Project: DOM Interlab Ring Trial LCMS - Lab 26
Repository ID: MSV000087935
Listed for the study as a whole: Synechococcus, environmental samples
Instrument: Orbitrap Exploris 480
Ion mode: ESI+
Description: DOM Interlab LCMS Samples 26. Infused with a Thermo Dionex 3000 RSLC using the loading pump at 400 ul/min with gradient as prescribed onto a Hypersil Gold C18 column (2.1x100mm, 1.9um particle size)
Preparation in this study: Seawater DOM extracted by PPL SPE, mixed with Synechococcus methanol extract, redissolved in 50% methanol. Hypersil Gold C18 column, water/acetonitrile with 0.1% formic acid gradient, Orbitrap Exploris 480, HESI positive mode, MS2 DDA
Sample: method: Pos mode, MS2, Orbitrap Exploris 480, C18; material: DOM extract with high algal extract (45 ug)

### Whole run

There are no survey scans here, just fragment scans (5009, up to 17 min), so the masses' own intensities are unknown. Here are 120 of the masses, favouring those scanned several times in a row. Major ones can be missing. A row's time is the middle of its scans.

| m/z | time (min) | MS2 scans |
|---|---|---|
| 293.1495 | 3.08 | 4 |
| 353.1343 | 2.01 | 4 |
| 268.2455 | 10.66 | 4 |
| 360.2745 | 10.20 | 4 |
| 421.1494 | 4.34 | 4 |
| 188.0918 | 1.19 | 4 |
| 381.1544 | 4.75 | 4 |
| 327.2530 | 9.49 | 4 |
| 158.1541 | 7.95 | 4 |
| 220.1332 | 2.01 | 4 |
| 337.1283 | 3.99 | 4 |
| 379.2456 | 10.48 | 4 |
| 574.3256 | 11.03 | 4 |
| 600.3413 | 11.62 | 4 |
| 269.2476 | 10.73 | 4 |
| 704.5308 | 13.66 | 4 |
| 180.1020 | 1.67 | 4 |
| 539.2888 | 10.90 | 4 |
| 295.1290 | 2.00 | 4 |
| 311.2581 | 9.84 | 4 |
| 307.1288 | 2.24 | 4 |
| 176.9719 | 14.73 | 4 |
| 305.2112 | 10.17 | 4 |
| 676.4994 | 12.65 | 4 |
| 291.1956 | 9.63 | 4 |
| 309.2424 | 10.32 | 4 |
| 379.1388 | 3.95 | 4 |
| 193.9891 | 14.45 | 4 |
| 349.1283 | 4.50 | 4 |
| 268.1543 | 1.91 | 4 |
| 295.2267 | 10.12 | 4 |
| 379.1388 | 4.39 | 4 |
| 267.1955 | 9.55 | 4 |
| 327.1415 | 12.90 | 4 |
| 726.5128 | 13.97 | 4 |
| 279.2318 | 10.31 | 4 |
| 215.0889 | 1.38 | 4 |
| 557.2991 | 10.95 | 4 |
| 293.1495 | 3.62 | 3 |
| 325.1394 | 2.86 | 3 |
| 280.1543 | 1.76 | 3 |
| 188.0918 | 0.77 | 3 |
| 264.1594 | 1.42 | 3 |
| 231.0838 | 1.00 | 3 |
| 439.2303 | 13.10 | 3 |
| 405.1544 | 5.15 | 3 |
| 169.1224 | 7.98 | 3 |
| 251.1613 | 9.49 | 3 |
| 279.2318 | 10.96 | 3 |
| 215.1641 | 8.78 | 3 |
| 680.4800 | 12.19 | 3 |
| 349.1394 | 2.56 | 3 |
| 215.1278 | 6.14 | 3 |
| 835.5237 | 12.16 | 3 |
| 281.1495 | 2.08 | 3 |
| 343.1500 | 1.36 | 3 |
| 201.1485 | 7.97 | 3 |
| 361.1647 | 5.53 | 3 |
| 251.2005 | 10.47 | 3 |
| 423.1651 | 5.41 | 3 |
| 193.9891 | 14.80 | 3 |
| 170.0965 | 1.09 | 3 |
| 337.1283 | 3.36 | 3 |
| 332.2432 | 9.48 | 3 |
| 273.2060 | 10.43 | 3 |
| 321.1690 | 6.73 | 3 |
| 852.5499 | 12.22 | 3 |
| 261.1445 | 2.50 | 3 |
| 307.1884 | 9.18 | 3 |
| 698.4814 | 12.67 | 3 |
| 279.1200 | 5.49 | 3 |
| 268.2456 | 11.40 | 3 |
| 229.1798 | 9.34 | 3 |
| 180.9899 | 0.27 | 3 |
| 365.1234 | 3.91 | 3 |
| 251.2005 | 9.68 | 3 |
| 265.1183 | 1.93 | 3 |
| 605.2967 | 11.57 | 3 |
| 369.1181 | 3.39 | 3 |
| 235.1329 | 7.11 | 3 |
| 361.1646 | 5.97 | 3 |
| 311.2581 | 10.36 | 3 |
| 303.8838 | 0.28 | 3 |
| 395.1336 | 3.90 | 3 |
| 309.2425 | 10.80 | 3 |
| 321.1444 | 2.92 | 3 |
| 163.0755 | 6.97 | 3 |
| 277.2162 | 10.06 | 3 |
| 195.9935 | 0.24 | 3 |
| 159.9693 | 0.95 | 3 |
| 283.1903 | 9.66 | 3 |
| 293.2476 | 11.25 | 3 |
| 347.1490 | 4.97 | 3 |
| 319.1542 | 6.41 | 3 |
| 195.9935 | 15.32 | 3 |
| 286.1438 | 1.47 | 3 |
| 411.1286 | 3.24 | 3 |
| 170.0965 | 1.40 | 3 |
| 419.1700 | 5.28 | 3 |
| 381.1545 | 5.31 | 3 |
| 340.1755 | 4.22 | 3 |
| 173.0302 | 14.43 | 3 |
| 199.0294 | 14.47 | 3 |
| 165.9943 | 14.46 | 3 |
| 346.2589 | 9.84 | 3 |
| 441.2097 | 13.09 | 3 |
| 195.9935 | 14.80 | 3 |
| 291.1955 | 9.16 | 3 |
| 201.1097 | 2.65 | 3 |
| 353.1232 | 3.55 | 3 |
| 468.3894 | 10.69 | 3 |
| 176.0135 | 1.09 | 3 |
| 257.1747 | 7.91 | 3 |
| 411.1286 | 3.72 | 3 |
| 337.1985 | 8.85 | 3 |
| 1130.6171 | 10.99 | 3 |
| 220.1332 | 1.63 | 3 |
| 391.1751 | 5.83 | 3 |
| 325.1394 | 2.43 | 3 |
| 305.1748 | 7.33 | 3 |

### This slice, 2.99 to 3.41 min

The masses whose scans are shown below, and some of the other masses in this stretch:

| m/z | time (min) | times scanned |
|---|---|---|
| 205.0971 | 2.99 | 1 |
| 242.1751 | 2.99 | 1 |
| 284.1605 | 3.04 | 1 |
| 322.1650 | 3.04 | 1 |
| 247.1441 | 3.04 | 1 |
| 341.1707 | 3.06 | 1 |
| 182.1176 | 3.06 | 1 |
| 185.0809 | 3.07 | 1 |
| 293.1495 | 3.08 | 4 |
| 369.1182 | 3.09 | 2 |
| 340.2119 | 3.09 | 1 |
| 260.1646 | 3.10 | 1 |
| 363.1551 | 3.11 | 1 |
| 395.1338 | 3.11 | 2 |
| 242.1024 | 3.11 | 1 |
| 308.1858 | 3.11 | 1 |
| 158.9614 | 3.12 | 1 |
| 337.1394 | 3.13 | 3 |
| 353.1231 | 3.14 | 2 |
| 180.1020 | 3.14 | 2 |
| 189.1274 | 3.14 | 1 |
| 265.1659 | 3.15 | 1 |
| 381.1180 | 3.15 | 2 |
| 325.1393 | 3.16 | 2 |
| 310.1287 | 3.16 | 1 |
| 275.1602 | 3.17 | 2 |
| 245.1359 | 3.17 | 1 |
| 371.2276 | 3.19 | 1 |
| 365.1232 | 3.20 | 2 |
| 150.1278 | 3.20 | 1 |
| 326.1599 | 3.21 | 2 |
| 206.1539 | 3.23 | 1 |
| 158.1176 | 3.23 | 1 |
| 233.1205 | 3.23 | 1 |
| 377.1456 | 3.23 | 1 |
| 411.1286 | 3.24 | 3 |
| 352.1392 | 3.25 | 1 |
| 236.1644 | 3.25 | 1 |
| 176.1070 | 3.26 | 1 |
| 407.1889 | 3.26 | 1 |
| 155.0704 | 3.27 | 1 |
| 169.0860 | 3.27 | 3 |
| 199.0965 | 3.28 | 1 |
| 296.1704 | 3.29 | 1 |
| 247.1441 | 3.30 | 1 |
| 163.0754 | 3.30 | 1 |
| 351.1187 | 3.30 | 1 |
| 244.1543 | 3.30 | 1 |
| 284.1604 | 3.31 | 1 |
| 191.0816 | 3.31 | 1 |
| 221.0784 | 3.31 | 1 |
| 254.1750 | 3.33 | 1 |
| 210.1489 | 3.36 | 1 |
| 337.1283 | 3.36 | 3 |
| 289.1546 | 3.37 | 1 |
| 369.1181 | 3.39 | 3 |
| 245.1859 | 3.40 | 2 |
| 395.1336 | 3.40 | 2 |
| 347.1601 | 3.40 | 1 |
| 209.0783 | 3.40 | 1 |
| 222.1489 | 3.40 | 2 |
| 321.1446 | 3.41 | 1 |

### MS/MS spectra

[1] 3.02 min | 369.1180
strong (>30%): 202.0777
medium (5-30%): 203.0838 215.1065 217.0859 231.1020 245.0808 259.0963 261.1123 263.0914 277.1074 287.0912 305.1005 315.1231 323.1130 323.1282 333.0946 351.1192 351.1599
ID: Likely formula C17H20O9 ([M+H]+, ion C17H21O9+). This scan alone may not settle the call. (p = 0.77).
Peak assignments: 215.1065 = C14H15O2+; 217.0859 = C13H13O3+; 231.1020 = C14H15O3+; 245.0808 = C14H13O4+; 259.0963 = C15H15O4+; 261.1123 = C15H17O4+; 263.0914 = C14H15O5+; 277.1074 = C15H17O5+ (C2H4O4 lost); 287.0912 = C16H15O5+; 323.1130 = C16H19O7+ (CH2O2 lost)

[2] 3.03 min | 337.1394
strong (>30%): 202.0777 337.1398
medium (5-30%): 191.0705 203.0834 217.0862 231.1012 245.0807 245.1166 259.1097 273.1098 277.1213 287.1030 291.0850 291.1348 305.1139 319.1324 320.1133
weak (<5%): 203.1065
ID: Tentative composition C16H21N2O6+.

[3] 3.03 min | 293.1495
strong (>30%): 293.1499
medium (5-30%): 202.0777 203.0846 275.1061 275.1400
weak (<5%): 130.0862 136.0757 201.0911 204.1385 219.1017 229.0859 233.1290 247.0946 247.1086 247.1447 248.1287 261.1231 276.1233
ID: Tentative composition C15H21N2O4+. This scan alone may not settle the call.

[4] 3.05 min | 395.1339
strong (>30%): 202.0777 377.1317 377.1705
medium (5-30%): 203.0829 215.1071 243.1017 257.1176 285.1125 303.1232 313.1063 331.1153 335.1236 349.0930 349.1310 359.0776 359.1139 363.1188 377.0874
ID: Losses from the precursor: 2 H2O to 359.1139.

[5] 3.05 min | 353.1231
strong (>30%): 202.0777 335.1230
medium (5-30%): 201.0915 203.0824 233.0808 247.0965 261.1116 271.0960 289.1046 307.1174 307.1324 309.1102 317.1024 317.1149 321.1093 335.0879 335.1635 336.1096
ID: Likely formula C17H20O8 ([M+H]+, ion C17H21O8+). (p = 0.85).
Peak assignments: 201.0915 = C13H13O2+; 233.0808 = C13H13O4+; 247.0965 = C14H15O4+; 261.1116 = C15H17O4+ (C2H4O4 lost); 271.0960 = C16H15O4+; 307.1174 = C16H19O6+ (CH2O2 lost); 317.1024 = C17H17O6+ (2 H2O lost)

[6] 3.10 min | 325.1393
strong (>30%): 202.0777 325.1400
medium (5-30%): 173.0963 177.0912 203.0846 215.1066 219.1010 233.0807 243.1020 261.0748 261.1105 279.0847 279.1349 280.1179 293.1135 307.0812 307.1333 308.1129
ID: The ion is C15H21N2O6+.

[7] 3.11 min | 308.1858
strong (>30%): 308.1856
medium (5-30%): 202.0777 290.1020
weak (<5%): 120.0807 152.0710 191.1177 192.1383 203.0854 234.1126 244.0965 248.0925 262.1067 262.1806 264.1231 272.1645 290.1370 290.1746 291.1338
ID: Tentative composition C17H26NO4+.

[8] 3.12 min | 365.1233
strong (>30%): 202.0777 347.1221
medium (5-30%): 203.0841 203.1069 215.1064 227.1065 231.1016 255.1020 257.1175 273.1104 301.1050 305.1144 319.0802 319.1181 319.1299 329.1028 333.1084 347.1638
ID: Losses from the precursor: 2 H2O to 329.1028, CH2O2 to 319.1181, C2H6O to 319.0802.

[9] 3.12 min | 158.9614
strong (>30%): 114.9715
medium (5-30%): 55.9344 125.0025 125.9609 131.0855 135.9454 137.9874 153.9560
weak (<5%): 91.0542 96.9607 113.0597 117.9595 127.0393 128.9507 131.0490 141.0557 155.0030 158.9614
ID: Likely salt cluster ion. (p = 0.80)

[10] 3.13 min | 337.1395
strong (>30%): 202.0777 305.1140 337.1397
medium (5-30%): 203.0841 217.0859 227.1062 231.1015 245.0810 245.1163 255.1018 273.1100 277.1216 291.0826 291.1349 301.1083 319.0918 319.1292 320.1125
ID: Tentative composition C16H21N2O6+. (p = 0.75).
Peak assignments: 217.0859 = C13H13O3+; 227.1062 = C15H15O2+; 231.1015 = C14H15O3+; 245.0810 = C14H13O4+ (C2H8N2O2 lost); 245.1163 = C15H17O3+ (CH4N2O3 lost); 305.1140 = C15H17N2O5+ (CH4O lost); 319.1292 = C16H19N2O5+ (H2O lost); 320.1125 = C16H18NO6+ (NH3 lost); 337.1397 = C16H21N2O6+ precursor

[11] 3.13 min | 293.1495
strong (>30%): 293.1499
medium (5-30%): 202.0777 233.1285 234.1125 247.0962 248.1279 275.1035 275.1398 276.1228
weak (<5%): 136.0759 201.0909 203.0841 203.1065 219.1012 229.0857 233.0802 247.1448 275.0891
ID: Likely formula C15H20N2O4 ([M+H]+, ion C15H21N2O4+). (p = 0.82).
Peak assignments: 136.0759 = C8H10NO+; 201.0909 = C13H13O2+ (C2H8N2O2 lost); 203.1065 = C13H15O2+ (C2H6N2O2 lost); 219.1012 = C13H15O3+ (C2H6N2O lost); 229.0857 = C14H13O3+; 233.0802 = C13H13O4+ (C2H8N2 lost); 233.1285 = C13H17N2O2+ (C2H4O2 lost); 234.1125 = C13H16NO3+ (C2H5NO lost); 247.0962 = C14H15O4+ (CH6N2 lost); 247.1448 = C14H19N2O2+ (CH2O2 lost); 248.1279 = C14H18NO3+ (CH3NO lost); 275.1398 = C15H19N2O3+ (H2O lost); 276.1228 = C15H18NO4+ (NH3 lost); 293.1499 = C15H21N2O4+ precursor
Structure candidates for C15H20N2O4 [M+H]+, most likely first: Epiderstatin, CC1CC(C)C(O)=NC1=CC(=O)CC1CC(=O)N=C(O)C1: 42%; Bripiodionen, CC(C)C1OC(=C2C(=O)C(CC(N)=O)N=C2O)C=CC1C: 19%; CC1CC(C)C(O)=C(C(=N)CC2CC(=O)NC(=O)C2)C1=O: 6%; not listed: 33%

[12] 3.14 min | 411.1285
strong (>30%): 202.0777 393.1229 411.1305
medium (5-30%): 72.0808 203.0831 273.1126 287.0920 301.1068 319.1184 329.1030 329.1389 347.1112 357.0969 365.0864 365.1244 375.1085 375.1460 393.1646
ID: Tentative composition C19H23O10+. This scan alone may not settle the call. (p = 0.74).
Peak assignments: 273.1126 = C16H17O4+; 287.0920 = C16H15O5+; 301.1068 = C17H17O5+; 319.1184 = C17H19O6+ (C2H4O4 lost); 357.0969 = C19H17O7+ (3 H2O lost); 365.0864 = C17H17O9+ (C2H6O lost); 375.1085 = C19H19O8+ (2 H2O lost); 411.1305 = C19H23O10+ precursor

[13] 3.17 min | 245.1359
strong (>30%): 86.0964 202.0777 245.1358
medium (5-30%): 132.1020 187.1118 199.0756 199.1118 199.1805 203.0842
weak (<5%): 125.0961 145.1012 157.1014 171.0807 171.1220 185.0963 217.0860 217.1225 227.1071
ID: Fragments with one fitting formula: 86.0964 C5H12N+. Often a marker: 86.0964 (leucine or isoleucine immonium); isomers are possible.

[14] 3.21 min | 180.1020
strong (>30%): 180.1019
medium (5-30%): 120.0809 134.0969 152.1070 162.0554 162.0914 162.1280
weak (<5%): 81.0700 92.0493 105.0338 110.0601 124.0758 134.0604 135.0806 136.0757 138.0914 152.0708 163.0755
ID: Likely formula C10H13NO2 ([M+H]+, ion C10H14NO2+). (p = 0.74).
Peak assignments: 81.0700 = C6H9+ (C4H5NO2 lost); 92.0493 = C6H6N+ (C4H8O2 lost); 105.0338 = C7H5O+ (C3H9NO lost); 110.0601 = C6H8NO+ (C4H6O lost); 120.0809 = C8H10N+ (C2H4O2 lost); 124.0758 = C7H10NO+ (C3H4O lost); 134.0604 = C8H8NO+ (C2H6O lost); 134.0969 = C9H12N+ (CH2O2 lost); 135.0806 = C9H11O+ (CH3NO lost); 136.0757 = C8H10NO+ (C2H4O lost); 138.0914 = C8H12NO+ (C2H2O lost); 152.0708 = C8H10NO2+ (C2H4 lost); 152.1070 = C9H14NO+ (CO lost); 162.0914 = C10H12NO+ (H2O lost); 163.0755 = C10H11O2+ (NH3 lost); 180.1019 = C10H14NO2+ precursor

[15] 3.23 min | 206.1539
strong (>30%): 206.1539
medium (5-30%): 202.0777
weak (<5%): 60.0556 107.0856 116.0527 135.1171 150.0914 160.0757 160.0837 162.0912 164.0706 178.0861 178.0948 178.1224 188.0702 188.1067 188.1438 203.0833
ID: Tentative composition C13H20NO+.

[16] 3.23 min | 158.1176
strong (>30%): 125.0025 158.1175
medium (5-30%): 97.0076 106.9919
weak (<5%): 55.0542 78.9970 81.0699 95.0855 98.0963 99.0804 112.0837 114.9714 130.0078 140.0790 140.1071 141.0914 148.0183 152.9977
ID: Tentative composition C8H16NO2+. This spectrum alone may not be enough to confirm it.

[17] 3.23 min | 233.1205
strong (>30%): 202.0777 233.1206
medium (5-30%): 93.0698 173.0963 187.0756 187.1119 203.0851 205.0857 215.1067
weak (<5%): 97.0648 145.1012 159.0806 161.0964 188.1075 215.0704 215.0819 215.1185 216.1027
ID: Tentative composition C11H21O3S+. This spectrum alone may not be enough to confirm it.

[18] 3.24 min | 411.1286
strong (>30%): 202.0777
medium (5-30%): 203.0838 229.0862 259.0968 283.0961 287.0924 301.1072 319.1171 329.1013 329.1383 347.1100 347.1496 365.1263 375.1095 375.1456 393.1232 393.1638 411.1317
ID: Tentative composition C19H23O10+. This scan alone may not settle the call. (p = 0.74).
Peak assignments: 229.0862 = C14H13O3+; 259.0968 = C15H15O4+; 283.0961 = C17H15O4+; 301.1072 = C17H17O5+; 319.1171 = C17H19O6+ (C2H4O4 lost); 329.1013 = C18H17O6+; 411.1317 = C19H23O10+ precursor

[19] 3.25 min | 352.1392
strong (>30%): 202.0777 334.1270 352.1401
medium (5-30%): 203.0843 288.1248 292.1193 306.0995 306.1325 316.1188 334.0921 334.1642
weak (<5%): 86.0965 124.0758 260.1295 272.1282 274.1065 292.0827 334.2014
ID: Tentative composition C17H22NO7+. (p = 0.81).
Peak assignments: 86.0965 = C5H12N+; 124.0758 = C7H10NO+; 272.1282 = C16H18NO3+ (CH4O4 lost); 274.1065 = C15H16NO4+ (C2H6O3 lost); 316.1188 = C17H18NO5+ (2 H2O lost); 352.1401 = C17H22NO7+ precursor

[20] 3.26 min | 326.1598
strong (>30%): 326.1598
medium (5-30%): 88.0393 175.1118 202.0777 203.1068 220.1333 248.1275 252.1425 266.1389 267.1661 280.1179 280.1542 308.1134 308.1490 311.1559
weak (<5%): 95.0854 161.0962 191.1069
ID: Likely formula C16H23NO6 ([M+H]+, ion C16H24NO6+). (p = 0.72).
Peak assignments: 88.0393 = C3H6NO2+; 95.0854 = C7H11+; 161.0962 = C11H13O+; 175.1118 = C12H15O+; 191.1069 = C12H15O2+; 203.1068 = C13H15O2+; 220.1333 = C13H18NO2+; 248.1275 = C14H18NO3+ (C2H6O3 lost); 266.1389 = C14H20NO4+ (C2H4O2 lost); 280.1179 = C14H18NO5+ (C2H6O lost); 280.1542 = C15H22NO4+ (CH2O2 lost); 308.1490 = C16H22NO5+ (H2O lost); 326.1598 = C16H24NO6+ precursor

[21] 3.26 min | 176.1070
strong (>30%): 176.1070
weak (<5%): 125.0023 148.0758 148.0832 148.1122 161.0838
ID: Likely formula C11H13NO ([M+H]+, ion C11H14NO+). (p = 0.90).
Peak assignments: 148.0758 = C9H10NO+ (C2H4 lost); 148.1122 = C10H14N+ (CO lost); 161.0838 = C10H11NO+•; 176.1070 = C11H14NO+ precursor

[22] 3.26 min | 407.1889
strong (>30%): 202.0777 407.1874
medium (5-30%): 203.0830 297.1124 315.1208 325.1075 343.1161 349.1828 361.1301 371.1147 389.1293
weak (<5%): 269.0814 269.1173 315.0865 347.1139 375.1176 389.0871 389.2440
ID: Likely calcium adduct ion: CaC16H35N2O5S+. (p = 0.56)

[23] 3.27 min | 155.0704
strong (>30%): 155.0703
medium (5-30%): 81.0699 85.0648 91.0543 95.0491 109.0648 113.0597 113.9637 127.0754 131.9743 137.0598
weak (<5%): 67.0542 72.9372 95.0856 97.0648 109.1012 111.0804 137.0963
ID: The ion is C8H11O3+. (p = 0.99).
Peak assignments: 67.0542 = C5H7+ (C3H4O3 lost); 81.0699 = C6H9+ (C2H2O3 lost); 85.0648 = C5H9O+ (C3H2O2 lost); 91.0543 = C7H7+ (CH2O2 + H2O lost); 95.0491 = C6H7O+ (C2H4O2 lost); 97.0648 = C6H9O+ (C2H2O2 lost); 109.0648 = C7H9O+ (CH2O2 lost); 111.0804 = C7H11O+ (CO2 lost); 113.0597 = C6H9O2+ (C2H2O lost); 127.0754 = C7H11O2+ (CO lost); 137.0598 = C8H9O2+ (H2O lost); 155.0703 = C8H11O3+ precursor

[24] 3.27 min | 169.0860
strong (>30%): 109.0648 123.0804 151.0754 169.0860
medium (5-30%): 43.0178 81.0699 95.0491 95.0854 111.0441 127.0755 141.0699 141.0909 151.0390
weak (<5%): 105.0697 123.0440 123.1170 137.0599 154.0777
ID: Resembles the [M+H-H2O]+ spectrum of 3-hydroxy-4,6-nonadienoic acid (CCC=CC=CC(O)CC(=O)O, m/z 153.0910); the precursor differs by +O. Ion formula C9H13O3+. The scaffold is a hypothesis.
Peak assignments: 81.0699 = C6H9+ (C3H4O3 lost); 95.0491 = C6H7O+ (C3H6O2 lost); 105.0697 = C8H9+ (CH2O2 + H2O lost); 109.0648 = C7H9O+ (C2H4O2 lost); 111.0441 = C6H7O2+ (C3H6O lost); 123.0440 = C7H7O2+ (C2H6O lost); 127.0755 = C7H11O2+ (C2H2O lost); 151.0754 = C9H11O2+ (H2O lost); 169.0860 = C9H13O3+ precursor

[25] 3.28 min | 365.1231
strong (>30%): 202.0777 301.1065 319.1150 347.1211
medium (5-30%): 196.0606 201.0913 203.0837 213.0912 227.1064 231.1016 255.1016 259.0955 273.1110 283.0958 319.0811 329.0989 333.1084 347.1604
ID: Losses from the precursor: C2H6O to 319.0811, CH2O2 + H2O to 301.1065.

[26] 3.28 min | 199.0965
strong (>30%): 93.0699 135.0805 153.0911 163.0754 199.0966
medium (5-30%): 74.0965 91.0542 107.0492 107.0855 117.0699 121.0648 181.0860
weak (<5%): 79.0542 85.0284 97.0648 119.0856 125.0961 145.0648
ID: Likely formula C10H14O4 ([M+H]+, ion C10H15O4+). (p = 0.87).
Peak assignments: 79.0542 = C6H7+; 85.0284 = C4H5O2+; 91.0542 = C7H7+; 93.0699 = C7H9+; 107.0492 = C7H7O+ (C3H8O3 lost); 107.0855 = C8H11+ (C2H4O4 lost); 117.0699 = C9H9+; 119.0856 = C9H11+ (CH4O4 lost); 121.0648 = C8H9O+ (C2H6O3 lost); 135.0805 = C9H11O+ (CH2O2 + H2O lost); 145.0648 = C10H9O+ (3 H2O lost); 153.0911 = C9H13O2+ (CH2O2 lost); 163.0754 = C10H11O2+ (2 H2O lost); 181.0860 = C10H13O3+ (H2O lost); 199.0966 = C10H15O4+ precursor

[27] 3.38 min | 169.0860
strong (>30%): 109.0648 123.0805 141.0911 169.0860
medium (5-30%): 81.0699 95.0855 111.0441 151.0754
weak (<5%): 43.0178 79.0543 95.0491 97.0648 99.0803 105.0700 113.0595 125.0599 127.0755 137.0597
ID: Likely formula C9H12O3 ([M+H]+, ion C9H13O3+). (p = 0.81).
Peak assignments: 43.0178 = C2H3O+; 81.0699 = C6H9+ (C3H4O3 lost); 95.0491 = C6H7O+ (C3H6O2 lost); 95.0855 = C7H11+ (C2H2O3 lost); 105.0700 = C8H9+ (CH2O2 + H2O lost); 109.0648 = C7H9O+ (C2H4O2 lost); 111.0441 = C6H7O2+ (C3H6O lost); 127.0755 = C7H11O2+ (C2H2O lost); 141.0911 = C8H13O2+ (CO lost); 151.0754 = C9H11O2+ (H2O lost); 169.0860 = C9H13O3+ precursor
Structure candidates for C9H12O3 [M+H]+, most likely first: 3-methyl-2-(3-oxobutyl)-2H-furan-5-one, CC(=O)CCC1OC(=O)C=C1C: 11%; 3,5-dimethyl-5-(2-oxopropyl)furan-2-one, CC(=O)CC1(C)C=C(C)C(=O)O1: 4%; 8-oxaspiro[4.5]decane-7,9-dione, O=C1CC2(CCCC2)CC(=O)O1: 3%; not listed: 82%

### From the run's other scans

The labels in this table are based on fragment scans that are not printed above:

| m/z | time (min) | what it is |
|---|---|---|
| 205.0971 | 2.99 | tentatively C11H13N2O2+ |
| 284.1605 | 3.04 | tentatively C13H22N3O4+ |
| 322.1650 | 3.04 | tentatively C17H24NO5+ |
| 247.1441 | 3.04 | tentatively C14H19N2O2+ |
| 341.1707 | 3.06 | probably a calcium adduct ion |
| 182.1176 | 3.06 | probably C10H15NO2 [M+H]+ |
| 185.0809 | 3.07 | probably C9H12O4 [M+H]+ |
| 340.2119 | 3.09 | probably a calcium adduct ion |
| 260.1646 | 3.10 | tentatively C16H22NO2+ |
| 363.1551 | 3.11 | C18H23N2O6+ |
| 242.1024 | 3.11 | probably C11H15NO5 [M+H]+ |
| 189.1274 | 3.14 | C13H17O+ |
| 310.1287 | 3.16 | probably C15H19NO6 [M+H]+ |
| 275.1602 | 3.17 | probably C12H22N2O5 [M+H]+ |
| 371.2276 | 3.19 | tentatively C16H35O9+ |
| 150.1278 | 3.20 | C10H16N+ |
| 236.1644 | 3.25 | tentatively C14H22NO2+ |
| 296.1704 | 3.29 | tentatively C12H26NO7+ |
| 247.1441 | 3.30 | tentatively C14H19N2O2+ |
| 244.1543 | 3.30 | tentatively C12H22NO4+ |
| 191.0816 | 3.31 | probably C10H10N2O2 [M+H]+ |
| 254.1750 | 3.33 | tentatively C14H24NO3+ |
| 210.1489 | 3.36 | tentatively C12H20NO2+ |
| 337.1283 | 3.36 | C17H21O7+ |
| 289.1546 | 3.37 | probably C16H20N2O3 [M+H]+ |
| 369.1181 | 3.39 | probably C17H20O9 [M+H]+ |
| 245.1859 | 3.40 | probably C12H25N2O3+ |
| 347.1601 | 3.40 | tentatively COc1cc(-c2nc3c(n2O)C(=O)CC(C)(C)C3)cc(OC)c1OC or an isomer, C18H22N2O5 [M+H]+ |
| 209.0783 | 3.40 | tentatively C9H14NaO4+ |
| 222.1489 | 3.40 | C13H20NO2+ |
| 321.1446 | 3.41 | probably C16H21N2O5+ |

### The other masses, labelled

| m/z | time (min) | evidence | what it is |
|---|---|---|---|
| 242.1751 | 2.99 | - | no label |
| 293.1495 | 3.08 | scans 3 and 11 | probably C15H20N2O4 [M+H]+ |
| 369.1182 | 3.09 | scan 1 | probably C17H20O9 [M+H]+ |
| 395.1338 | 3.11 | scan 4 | no label |
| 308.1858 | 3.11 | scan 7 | tentatively C17H26NO4+ |
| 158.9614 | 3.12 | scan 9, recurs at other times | probably a salt cluster ion (perhaps background, or a peak's tail) |
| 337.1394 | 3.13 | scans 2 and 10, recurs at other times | tentatively C16H21N2O6+ (perhaps background, or a peak's tail) |
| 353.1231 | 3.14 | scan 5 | probably C17H20O8 [M+H]+ |
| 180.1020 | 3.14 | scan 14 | probably C10H13NO2 [M+H]+ |
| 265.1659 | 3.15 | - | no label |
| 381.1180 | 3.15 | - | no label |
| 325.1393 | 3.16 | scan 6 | probably C15H21N2O6+ |
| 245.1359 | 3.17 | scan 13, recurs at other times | no label (perhaps background, or a peak's tail) |
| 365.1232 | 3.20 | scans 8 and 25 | no label |
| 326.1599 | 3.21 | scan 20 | probably C16H23NO6 [M+H]+ |
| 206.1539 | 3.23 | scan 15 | tentatively C13H20NO+ |
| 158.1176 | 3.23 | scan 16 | tentatively C8H16NO2+ |
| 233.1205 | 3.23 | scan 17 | tentatively C11H21O3S+ |
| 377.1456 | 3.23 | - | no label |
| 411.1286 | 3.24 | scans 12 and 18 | tentatively C19H23O10+ |
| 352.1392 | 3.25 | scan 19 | tentatively C17H22NO7+ |
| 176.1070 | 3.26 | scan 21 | probably C11H13NO [M+H]+ |
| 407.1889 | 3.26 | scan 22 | probably a calcium adduct ion |
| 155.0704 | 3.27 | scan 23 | C8H11O3+ |
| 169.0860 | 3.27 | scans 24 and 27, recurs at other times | probably C9H12O3 [M+H]+ (perhaps background, or a peak's tail) |
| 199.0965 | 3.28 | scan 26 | probably C10H14O4 [M+H]+ |
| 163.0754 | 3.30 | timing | probably [M+H-2H2O]+ of the molecule that gives 199.0965 (C10H14O4) |
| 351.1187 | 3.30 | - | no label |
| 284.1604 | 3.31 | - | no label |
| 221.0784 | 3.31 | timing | probably [M+Na]+ of the molecule that gives 199.0965 (C10H14O4) |
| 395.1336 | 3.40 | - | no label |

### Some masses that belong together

- At 3.28 min, 3 masses probably come from one molecule, C10H14O4: 199.0965 [M+H]+, 221.0784 [M+Na]+ and 163.0754 [M+H-2H2O]+.